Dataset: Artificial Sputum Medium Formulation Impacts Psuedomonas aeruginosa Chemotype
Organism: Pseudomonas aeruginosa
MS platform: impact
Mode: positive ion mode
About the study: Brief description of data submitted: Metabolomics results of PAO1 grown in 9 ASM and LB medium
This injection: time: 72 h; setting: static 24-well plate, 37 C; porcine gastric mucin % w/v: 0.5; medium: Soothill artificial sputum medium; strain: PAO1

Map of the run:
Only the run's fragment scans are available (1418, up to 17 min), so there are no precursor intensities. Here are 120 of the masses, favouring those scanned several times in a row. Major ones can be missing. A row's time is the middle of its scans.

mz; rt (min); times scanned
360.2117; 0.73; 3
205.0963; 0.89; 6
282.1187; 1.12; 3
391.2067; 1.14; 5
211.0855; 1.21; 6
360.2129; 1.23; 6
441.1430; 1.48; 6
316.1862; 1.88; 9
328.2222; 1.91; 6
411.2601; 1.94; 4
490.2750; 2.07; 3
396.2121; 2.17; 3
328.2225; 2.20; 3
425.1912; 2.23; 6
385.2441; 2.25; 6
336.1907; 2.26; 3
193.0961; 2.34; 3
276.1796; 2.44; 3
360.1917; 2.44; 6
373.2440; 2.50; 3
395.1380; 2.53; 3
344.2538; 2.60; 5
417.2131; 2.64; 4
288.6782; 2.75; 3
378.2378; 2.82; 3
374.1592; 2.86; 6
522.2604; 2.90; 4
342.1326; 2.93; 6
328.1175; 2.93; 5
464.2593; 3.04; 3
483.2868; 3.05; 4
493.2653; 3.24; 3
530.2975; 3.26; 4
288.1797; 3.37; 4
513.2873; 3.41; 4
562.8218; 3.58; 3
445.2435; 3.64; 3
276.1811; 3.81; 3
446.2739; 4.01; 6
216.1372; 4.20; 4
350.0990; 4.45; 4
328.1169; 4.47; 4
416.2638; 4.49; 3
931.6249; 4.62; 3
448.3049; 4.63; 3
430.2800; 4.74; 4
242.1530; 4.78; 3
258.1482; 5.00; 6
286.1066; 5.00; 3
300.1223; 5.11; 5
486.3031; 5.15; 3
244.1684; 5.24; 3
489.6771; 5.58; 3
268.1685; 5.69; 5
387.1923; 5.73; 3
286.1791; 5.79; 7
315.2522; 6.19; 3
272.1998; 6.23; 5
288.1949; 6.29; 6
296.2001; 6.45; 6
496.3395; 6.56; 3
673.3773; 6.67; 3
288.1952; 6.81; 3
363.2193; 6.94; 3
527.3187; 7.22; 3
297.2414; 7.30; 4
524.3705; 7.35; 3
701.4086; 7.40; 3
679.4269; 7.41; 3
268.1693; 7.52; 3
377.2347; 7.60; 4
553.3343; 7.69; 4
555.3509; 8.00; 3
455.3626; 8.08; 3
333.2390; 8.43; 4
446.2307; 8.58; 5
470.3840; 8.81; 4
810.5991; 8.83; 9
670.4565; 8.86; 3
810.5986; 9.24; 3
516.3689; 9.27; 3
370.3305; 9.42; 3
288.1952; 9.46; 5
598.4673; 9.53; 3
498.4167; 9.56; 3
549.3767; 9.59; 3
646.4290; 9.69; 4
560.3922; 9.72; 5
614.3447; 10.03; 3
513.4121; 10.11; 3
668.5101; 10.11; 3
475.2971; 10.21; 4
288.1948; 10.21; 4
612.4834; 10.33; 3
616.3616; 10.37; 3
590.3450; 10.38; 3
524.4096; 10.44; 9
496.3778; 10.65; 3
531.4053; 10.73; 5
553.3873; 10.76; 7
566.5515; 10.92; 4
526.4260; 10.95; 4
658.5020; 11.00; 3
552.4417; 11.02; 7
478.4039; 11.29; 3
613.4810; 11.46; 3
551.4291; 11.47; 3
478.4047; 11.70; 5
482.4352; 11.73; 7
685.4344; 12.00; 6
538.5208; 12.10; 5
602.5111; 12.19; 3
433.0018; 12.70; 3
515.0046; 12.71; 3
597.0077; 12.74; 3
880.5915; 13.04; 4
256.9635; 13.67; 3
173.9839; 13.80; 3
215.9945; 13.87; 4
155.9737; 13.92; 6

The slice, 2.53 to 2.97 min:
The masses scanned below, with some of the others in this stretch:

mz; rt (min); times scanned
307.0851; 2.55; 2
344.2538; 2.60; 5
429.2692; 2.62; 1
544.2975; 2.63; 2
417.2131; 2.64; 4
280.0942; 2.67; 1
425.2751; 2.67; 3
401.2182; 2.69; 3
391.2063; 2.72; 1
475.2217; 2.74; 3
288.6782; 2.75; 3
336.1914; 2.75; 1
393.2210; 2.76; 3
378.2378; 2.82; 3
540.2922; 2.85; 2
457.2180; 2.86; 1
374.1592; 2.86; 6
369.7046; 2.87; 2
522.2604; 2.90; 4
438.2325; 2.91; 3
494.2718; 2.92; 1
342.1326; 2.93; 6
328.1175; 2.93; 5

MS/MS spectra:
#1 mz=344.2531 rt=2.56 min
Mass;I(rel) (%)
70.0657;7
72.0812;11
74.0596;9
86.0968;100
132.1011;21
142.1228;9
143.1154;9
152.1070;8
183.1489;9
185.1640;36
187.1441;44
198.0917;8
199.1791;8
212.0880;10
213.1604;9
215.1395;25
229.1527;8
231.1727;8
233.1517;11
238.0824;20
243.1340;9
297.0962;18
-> [M+H]+ of C17H33N3O4; a weak lead is Val-Ile-Ile, CCC(C)C(NC(=O)C(NC(=O)C(N)C(C)C)C(C)CC)C(=O)O or something close to it. Estimated probability 0.51.
Annotated peaks: 70.0657 = C4H8N+ | 72.0812 = C4H10N+ | 74.0596 = C3H8NO+ | 86.0968 = C5H12N+ | 132.1011 = C6H14NO2+ | 142.1228 = C8H16NO+ | 152.1070 = C9H14NO+ | 183.1489 = C10H19N2O+ | 185.1640 = C10H21N2O+ | 187.1441 = C9H19N2O2+ | 199.1791 = C11H23N2O+ | 213.1604 = C11H21N2O2+ | 215.1395 = C10H19N2O3+ | 229.1527 = C11H21N2O3+ | 231.1727 = C16H23O+ | 233.1517 = C15H21O2+ | 243.1340 = C11H19N2O4+

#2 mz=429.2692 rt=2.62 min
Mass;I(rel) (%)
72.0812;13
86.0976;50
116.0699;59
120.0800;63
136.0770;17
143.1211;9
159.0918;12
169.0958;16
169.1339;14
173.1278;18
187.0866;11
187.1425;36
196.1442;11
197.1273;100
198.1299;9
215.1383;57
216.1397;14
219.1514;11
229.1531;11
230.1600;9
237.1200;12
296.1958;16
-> Composition C20H37N4O6+; not identified further. Estimated probability 0.92.
Annotated peaks: 72.0812 = C4H10N+ | 116.0699 = C5H10NO2+ | 120.0800 = C8H10N+ | 159.0918 = C10H11N2+ | 169.0958 = C8H13N2O2+ | 169.1339 = C9H17N2O+ | 173.1278 = C8H17N2O2+ | 187.0866 = C11H11N2O+ | 187.1425 = C9H19N2O2+ | 196.1442 = C10H18N3O+ | 197.1273 = C10H17N2O2+ | 215.1383 = C10H19N2O3+ | 229.1531 = C11H21N2O3+ | 296.1958 = C15H26N3O3+

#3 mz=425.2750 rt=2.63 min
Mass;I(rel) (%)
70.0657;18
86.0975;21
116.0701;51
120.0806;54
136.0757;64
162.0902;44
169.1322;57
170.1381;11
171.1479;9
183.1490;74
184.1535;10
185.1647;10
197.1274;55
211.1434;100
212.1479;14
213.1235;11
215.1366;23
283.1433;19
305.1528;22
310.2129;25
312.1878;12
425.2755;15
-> Best ion formula, uncertain: C21H37N4O5+. Estimated probability 0.56.
Annotated peaks: 70.0657 = C4H8N+ | 116.0701 = C5H10NO2+ | 120.0806 = C8H10N+ | 136.0757 = C8H10NO+ | 162.0902 = C10H12NO+ | 169.1322 = C9H17N2O+ | 171.1479 = C9H19N2O+ | 183.1490 = C10H19N2O+ | 185.1647 = C10H21N2O+ | 197.1274 = C10H17N2O2+ | 211.1434 = C11H19N2O2+ | 213.1235 = C10H17N2O3+ | 215.1366 = C10H19N2O3+ | 425.2755 = C21H37N4O5+ (precursor)

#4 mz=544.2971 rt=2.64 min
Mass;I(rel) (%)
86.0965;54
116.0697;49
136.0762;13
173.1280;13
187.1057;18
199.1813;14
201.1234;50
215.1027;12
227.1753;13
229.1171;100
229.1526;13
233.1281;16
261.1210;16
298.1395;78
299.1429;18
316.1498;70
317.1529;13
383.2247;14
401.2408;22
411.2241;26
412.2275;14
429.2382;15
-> Likely formula C24H41N5O9 ([M+H]+, ion C24H42N5O9+). Estimated probability 0.92.
Annotated peaks: 86.0965 = C5H12N+ | 116.0697 = C5H10NO2+ | 136.0762 = C8H10NO+ | 173.1280 = C8H17N2O2+ | 201.1234 = C9H17N2O3+ | 215.1027 = C9H15N2O4+ | 227.1753 = C12H23N2O2+ | 229.1171 = C10H17N2O4+ | 229.1526 = C11H21N2O3+ | 233.1281 = C13H17N2O2+ | 261.1210 = C14H17N2O3+ | 298.1395 = C13H20N3O5+ | 316.1498 = C13H22N3O6+ | 411.2241 = C19H31N4O6+ | 412.2275 = C16H34N3O9+
Chance of each structure for C24H41N5O9 [M+H]+: CCC(C)C(NC(=O)C(CC(=O)O)NC(=O)C(CO)NC(=O)C(N)CC(C)C)C(=O)N1CCCC1C(=O)O (in silico) (8%) | CCC(C)C(NC(=O)C(N)CC(=O)O)C(=O)NC(CO)C(=O)NC(C(=O)N1CCCC1C(=O)O)C(C)CC (in silico) (3%) | none of these (89%)

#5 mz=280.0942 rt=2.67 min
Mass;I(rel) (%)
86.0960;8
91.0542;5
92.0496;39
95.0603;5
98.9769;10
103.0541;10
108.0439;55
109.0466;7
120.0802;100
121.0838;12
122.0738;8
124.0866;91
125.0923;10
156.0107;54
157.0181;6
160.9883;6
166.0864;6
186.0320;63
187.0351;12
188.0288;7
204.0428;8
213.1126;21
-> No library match. No confident formula. Small ions: 120.0802 C8H10N+, 103.0541 C8H7+, 92.0496 C6H6N+, 86.0960 C5H12N+.

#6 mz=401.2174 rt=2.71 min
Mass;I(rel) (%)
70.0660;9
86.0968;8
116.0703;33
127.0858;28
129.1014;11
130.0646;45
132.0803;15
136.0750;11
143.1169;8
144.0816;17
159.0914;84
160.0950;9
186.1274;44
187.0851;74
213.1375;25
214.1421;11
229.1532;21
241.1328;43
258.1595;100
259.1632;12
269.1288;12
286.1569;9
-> Likely CC(C)C(NC(=O)C(N)Cc1c[nH]c2ccccc12)C(=O)N1CCCC1C(=O)O or a close isomer (C21H28N4O4, [M+H]+). Estimated probability 0.73. Likely class: Carboxylic acids and derivatives.
Annotated peaks: 70.0660 = C4H8N+ | 86.0968 = C5H12N+ | 116.0703 = C5H10NO2+ | 127.0858 = C6H11N2O+ | 129.1014 = C6H13N2O+ | 130.0646 = C9H8N+ | 132.0803 = C9H10N+ | 136.0750 = C8H10NO+ | 143.1169 = C7H15N2O+ | 159.0914 = C10H11N2+ | 186.1274 = C13H16N+ | 187.0851 = C11H11N2O+ | 213.1375 = C14H17N2+ | 229.1532 = C11H21N2O3+ | 241.1328 = C15H17N2O+ | 258.1595 = C15H20N3O+ | 269.1288 = C16H17N2O2+

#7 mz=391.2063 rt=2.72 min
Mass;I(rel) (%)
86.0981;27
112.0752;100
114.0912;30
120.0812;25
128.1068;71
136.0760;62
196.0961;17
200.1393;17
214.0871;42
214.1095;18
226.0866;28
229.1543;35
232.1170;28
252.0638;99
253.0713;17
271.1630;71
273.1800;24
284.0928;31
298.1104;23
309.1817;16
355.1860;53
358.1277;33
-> Likely formula C17H30N2O8 ([M+H]+, ion C17H31N2O8+). Estimated probability 0.90. Likely class: Carboxylic acids and derivatives. This scan alone may not settle the call.
Annotated peaks: 112.0752 = C6H10NO+ | 114.0912 = C6H12NO+ | 120.0812 = C8H10N+ | 128.1068 = C7H14NO+ | 136.0760 = C8H10NO+ | 196.0961 = C10H14NO3+ | 214.0871 = C13H12NO2+ | 229.1543 = C11H21N2O3+ | 232.1170 = C10H18NO5+ | 271.1630 = C13H23N2O4+ | 273.1800 = C13H25N2O4+ | 309.1817 = C16H25N2O4+ | 355.1860 = C17H27N2O6+

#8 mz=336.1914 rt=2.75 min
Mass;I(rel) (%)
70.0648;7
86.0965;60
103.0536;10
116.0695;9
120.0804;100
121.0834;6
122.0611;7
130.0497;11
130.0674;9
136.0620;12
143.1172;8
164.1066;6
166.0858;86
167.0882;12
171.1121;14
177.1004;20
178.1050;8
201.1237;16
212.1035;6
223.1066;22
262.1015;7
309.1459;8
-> Best ion formula, uncertain: C17H26N3O4+. Estimated probability 0.69.
Annotated peaks: 70.0648 = C4H8N+ | 86.0965 = C5H12N+ | 103.0536 = C8H7+ | 116.0695 = C5H10NO2+ | 120.0804 = C8H10N+ | 130.0497 = C5H8NO3+ | 143.1172 = C7H15N2O+ | 164.1066 = C10H14NO+ | 166.0858 = C9H12NO2+ | 171.1121 = C8H15N2O2+ | 177.1004 = C10H13N2O+ | 201.1237 = C9H17N2O3+ | 223.1066 = C11H15N2O3+
Chance of each structure for C17H25N3O4 [M+H]+: Leu-Gly-Phe, CC(C)CC(N)C(=O)NCC(=O)NC(Cc1ccccc1)C(=O)O (22%) | Gly-Leu-Phe, CC(C)CC(NC(=O)CN)C(=O)NC(Cc1ccccc1)C(=O)O (17%) | Ile-Gly-Phe, CCC(C)C(N)C(=O)NCC(=O)NC(Cc1ccccc1)C(=O)O (9%) | Phe-Gly-Leu, CC(C)CC(NC(=O)CNC(=O)C(N)Cc1ccccc1)C(=O)O (4%) | none of these (48%)

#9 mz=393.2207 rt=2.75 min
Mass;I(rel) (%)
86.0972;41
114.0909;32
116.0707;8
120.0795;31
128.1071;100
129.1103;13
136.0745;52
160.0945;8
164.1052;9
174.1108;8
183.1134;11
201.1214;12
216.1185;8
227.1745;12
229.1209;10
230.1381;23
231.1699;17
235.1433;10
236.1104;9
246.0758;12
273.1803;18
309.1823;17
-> Likely formula C17H32N2O8 ([M+H]+, ion C17H33N2O8+). This scan alone may not settle the call. Estimated probability 0.79.
Annotated peaks: 86.0972 = C5H12N+ | 114.0909 = C6H12NO+ | 116.0707 = C5H10NO2+ | 120.0795 = C8H10N+ | 128.1071 = C7H14NO+ | 136.0745 = C8H10NO+ | 164.1052 = C10H14NO+ | 174.1108 = C8H16NO3+ | 183.1134 = C9H15N2O2+ | 201.1214 = C9H17N2O3+ | 227.1745 = C12H23N2O2+ | 229.1209 = C15H17O2+ | 230.1381 = C11H20NO4+ | 231.1699 = C11H23N2O3+ | 236.1104 = C9H18NO6+ | 273.1803 = C13H25N2O4+

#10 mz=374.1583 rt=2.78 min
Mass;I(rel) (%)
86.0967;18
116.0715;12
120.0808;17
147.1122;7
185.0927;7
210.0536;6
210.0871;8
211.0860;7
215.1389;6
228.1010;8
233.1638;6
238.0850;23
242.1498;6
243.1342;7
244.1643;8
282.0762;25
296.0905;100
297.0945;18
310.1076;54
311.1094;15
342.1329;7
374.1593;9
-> Likely formula C20H23NO6 ([M+H]+, ion C20H24NO6+). Estimated probability 0.88.
Annotated peaks: 86.0967 = C5H12N+ | 120.0808 = C8H10N+ | 210.0536 = C13H8NO2+ | 228.1010 = C14H14NO2+ | 238.0850 = C15H12NO2+ | 296.0905 = C17H14NO4+ | 310.1076 = C18H16NO4+ | 342.1329 = C19H20NO5+ | 374.1593 = C20H24NO6+ (precursor)

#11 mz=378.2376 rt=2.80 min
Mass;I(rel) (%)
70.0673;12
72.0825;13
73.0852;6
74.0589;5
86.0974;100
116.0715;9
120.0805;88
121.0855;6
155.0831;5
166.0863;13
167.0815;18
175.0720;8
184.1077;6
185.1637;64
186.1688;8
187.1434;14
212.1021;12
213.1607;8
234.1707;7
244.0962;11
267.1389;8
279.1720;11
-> Composition C20H32N3O4+; not identified further. Estimated probability 1.00.
Annotated peaks: 74.0589 = C3H8NO+ | 120.0805 = C8H10N+ | 166.0863 = C9H12NO2+ | 167.0815 = C8H11N2O2+ | 175.0720 = C6H11N2O4+ | 184.1077 = C8H14N3O2+ | 185.1637 = C10H21N2O+ | 187.1434 = C9H19N2O2+ | 212.1021 = C9H14N3O3+ | 234.1707 = C11H24NO4+ | 267.1389 = C18H19O2+

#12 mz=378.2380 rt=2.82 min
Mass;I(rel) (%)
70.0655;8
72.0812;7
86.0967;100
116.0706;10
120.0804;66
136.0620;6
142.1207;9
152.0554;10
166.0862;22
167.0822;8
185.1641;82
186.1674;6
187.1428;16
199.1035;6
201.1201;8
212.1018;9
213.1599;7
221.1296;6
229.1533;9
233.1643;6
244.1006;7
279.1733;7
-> [M+H]+ of C20H31N3O4; a weak lead is Leu-Val-Phe, CC(C)CC(N)C(=O)NC(C(=O)NC(Cc1ccccc1)C(=O)O)C(C)C or something close to it. Estimated probability 0.51.
Annotated peaks: 70.0655 = C4H8N+ | 72.0812 = C4H10N+ | 86.0967 = C5H12N+ | 116.0706 = C5H10NO2+ | 120.0804 = C8H10N+ | 142.1207 = C8H16NO+ | 166.0862 = C9H12NO2+ | 185.1641 = C10H21N2O+ | 187.1428 = C9H19N2O2+ | 212.1018 = C9H14N3O3+ | 213.1599 = C11H21N2O2+ | 229.1533 = C11H21N2O3+ | 233.1643 = C14H21N2O+

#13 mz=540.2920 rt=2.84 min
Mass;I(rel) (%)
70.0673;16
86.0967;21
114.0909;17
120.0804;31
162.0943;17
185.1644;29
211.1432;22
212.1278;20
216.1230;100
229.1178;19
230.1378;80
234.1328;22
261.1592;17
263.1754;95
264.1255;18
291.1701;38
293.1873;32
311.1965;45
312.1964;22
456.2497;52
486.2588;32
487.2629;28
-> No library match. No confident formula. Neutral losses: 3 H2O to 486.2588. Small ions: 120.0804 C8H10N+, 86.0967 C5H12N+.

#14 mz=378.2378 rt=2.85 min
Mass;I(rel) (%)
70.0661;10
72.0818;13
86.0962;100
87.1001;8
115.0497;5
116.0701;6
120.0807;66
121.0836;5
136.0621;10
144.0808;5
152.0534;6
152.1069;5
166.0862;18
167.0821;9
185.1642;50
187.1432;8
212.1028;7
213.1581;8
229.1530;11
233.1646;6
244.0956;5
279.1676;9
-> [M+H]+ of C20H31N3O4; a weak lead is Leu-Val-Phe, CC(C)CC(N)C(=O)NC(C(=O)NC(Cc1ccccc1)C(=O)O)C(C)C or something close to it. Estimated probability 0.51.
Annotated peaks: 70.0661 = C4H8N+ | 86.0962 = C5H12N+ | 115.0497 = C4H7N2O2+ | 116.0701 = C5H10NO2+ | 120.0807 = C8H10N+ | 144.0808 = C10H10N+ | 152.1069 = C9H14NO+ | 166.0862 = C9H12NO2+ | 167.0821 = C8H11N2O2+ | 185.1642 = C10H21N2O+ | 187.1432 = C9H19N2O2+ | 212.1028 = C9H14N3O3+ | 213.1581 = C11H21N2O2+ | 229.1530 = C11H21N2O3+ | 233.1646 = C14H21N2O+ | 279.1676 = C15H23N2O3+

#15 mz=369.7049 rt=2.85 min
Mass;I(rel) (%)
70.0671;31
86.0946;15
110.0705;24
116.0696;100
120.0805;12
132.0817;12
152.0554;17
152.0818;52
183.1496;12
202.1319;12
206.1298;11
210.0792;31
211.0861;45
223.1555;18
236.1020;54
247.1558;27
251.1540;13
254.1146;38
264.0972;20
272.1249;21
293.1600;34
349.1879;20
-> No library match. No confident formula. Small ions: 120.0805 C8H10N+, 116.0696 C5H10NO2+.

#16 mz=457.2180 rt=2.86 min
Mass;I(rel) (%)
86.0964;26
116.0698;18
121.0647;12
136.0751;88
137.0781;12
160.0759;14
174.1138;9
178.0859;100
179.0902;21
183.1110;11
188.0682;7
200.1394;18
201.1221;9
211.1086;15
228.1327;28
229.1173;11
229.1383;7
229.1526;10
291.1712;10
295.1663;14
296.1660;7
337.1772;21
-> Best ion formula, uncertain: C21H33N2O9+. This scan alone may not settle the call. Estimated probability 0.73.
Annotated peaks: 86.0964 = C5H12N+ | 116.0698 = C5H10NO2+ | 121.0647 = C8H9O+ | 136.0751 = C8H10NO+ | 160.0759 = C10H10NO+ | 178.0859 = C10H12NO2+ | 183.1110 = C9H15N2O2+ | 201.1221 = C9H17N2O3+ | 229.1173 = C10H17N2O4+ | 229.1526 = C11H21N2O3+ | 291.1712 = C16H23N2O3+

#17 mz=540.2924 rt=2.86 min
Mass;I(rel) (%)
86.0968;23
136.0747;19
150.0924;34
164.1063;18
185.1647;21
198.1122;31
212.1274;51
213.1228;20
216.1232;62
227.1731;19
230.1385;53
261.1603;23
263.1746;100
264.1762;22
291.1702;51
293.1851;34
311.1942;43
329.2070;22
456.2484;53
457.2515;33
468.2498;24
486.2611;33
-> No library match. No confident formula. Neutral losses: 3 H2O to 486.2611. Small ions: 86.0968 C5H12N+.

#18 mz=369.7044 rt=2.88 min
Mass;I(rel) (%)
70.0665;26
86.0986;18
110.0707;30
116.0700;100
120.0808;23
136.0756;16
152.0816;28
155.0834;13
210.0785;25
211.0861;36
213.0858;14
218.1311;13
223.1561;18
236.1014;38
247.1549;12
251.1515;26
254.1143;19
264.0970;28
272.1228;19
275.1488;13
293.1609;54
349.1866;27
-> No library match. No confident formula. Small ions: 120.0808 C8H10N+, 116.0700 C5H10NO2+.

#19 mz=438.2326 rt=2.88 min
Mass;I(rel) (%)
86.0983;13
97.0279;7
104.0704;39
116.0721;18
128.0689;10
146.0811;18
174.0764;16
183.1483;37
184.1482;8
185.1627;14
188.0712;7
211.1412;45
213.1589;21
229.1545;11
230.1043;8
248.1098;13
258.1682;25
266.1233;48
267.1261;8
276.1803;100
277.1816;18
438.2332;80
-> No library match. No confident formula. Neutral losses: C6H10O5 to 276.1803, C6H12O6 to 258.1682. Small ions: 146.0811 C6H12NO3+, 104.0704 C4H10NO2+.

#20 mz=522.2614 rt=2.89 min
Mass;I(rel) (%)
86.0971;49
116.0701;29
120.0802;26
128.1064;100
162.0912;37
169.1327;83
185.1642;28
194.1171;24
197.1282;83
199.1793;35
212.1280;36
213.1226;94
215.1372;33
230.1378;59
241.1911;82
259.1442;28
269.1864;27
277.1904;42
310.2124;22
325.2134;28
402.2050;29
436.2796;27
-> Best ion formula, uncertain: C22H40N3O11+. Estimated probability 0.78.
Annotated peaks: 86.0971 = C5H12N+ | 116.0701 = C5H10NO2+ | 120.0802 = C8H10N+ | 128.1064 = C7H14NO+ | 162.0912 = C10H12NO+ | 169.1327 = C9H17N2O+ | 185.1642 = C10H21N2O+ | 194.1171 = C11H16NO2+ | 197.1282 = C10H17N2O2+ | 199.1793 = C11H23N2O+ | 212.1280 = C11H18NO3+ | 213.1226 = C10H17N2O3+ | 215.1372 = C10H19N2O3+ | 230.1378 = C11H20NO4+ | 241.1911 = C13H25N2O2+ | 259.1442 = C15H19N2O2+ | 269.1864 = C14H25N2O3+ | 277.1904 = C16H25N2O2+ | 310.2124 = C16H28N3O3+ | 402.2050 = C14H32N3O10+

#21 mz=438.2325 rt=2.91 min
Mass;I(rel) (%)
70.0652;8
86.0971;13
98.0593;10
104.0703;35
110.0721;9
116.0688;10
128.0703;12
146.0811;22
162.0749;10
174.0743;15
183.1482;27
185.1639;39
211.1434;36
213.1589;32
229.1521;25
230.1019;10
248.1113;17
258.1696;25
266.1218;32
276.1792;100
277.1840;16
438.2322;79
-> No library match. No confident formula. Neutral losses: C6H10O5 to 276.1792, C6H12O6 to 258.1696. Small ions: 146.0811 C6H12NO3+, 116.0688 C5H10NO2+, 104.0703 C4H10NO2+, 86.0971 C5H12N+, 70.0652 C4H8N+.

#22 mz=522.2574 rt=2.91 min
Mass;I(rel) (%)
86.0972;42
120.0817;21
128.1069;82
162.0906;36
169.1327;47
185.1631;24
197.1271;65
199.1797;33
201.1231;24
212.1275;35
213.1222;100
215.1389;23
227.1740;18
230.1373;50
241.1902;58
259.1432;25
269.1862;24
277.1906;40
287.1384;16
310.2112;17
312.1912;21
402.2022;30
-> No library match. No confident formula. Small ions: 86.0972 C5H12N+.

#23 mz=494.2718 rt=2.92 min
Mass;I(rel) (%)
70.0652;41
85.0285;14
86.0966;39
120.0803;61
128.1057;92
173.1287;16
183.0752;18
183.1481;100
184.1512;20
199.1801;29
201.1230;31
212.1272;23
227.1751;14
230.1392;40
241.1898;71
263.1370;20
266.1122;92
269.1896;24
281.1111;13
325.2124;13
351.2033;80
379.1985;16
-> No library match. No confident formula. Small ions: 120.0803 C8H10N+, 86.0966 C5H12N+, 85.0285 C4H5O2+, 70.0652 C4H8N+.

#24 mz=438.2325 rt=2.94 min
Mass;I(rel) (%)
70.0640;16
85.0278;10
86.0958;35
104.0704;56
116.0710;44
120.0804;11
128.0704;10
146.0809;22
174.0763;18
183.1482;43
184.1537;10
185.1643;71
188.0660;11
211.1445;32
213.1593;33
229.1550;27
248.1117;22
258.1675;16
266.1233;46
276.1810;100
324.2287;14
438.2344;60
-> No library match. No confident formula. Neutral losses: C6H10O5 to 276.1810, C6H12O6 to 258.1675. Small ions: 146.0809 C6H12NO3+, 120.0804 C8H10N+, 116.0710 C5H10NO2+, 104.0704 C4H10NO2+, 86.0958 C5H12N+, 85.0278 C4H5O2+, 70.0640 C4H8N+.

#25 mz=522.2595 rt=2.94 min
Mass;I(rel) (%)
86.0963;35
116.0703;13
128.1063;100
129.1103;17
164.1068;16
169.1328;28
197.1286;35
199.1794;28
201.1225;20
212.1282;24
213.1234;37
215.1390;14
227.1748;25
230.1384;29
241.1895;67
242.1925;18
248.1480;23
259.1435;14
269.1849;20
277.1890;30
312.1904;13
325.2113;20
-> Best ion formula, uncertain: C22H40N3O11+. This scan alone may not settle the call. Estimated probability 0.74.
Annotated peaks: 86.0963 = C5H12N+ | 116.0703 = C5H10NO2+ | 128.1063 = C7H14NO+ | 164.1068 = C10H14NO+ | 169.1328 = C9H17N2O+ | 197.1286 = C10H17N2O2+ | 199.1794 = C11H23N2O+ | 201.1225 = C9H17N2O3+ | 212.1282 = C11H18NO3+ | 213.1234 = C10H17N2O3+ | 215.1390 = C10H19N2O3+ | 227.1748 = C12H23N2O2+ | 230.1384 = C11H20NO4+ | 241.1895 = C13H25N2O2+ | 248.1480 = C11H22NO5+ | 259.1435 = C15H19N2O2+ | 269.1849 = C14H25N2O3+ | 277.1890 = C16H25N2O2+ | 312.1904 = C15H26N3O4+ | 325.2113 = C17H29N2O4+

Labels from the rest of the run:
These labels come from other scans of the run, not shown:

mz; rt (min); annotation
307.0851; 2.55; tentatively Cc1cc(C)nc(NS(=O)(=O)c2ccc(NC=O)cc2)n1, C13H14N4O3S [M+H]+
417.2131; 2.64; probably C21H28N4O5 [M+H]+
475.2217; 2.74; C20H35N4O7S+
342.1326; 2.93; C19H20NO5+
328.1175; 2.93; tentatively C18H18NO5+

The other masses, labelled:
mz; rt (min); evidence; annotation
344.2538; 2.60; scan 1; tentatively Val-Ile-Ile or an isomer, C17H33N3O4 [M+H]+
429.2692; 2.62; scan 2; C20H37N4O6+
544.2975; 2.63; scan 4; probably C24H41N5O9 [M+H]+
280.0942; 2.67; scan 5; unlabelled
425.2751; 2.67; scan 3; tentatively C21H37N4O5+
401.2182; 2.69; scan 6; likely CC(C)C(NC(=O)C(N)Cc1c[nH]c2ccccc12)C(=O)N1CCCC1C(=O)O or an isomer, C21H28N4O4 [M+H]+
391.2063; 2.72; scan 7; probably C17H30N2O8 [M+H]+
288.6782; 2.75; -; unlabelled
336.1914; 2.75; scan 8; tentatively C17H26N3O4+
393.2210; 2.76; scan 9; probably C17H32N2O8 [M+H]+
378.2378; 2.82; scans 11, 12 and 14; tentatively Leu-Val-Phe or an isomer, C20H31N3O4 [M+H]+
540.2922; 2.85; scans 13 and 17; unlabelled
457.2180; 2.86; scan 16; tentatively C21H33N2O9+
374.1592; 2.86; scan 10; probably C20H23NO6 [M+H]+
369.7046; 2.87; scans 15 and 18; unlabelled
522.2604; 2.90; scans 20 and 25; tentatively C22H40N3O11+
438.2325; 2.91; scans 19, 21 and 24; unlabelled
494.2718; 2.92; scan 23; unlabelled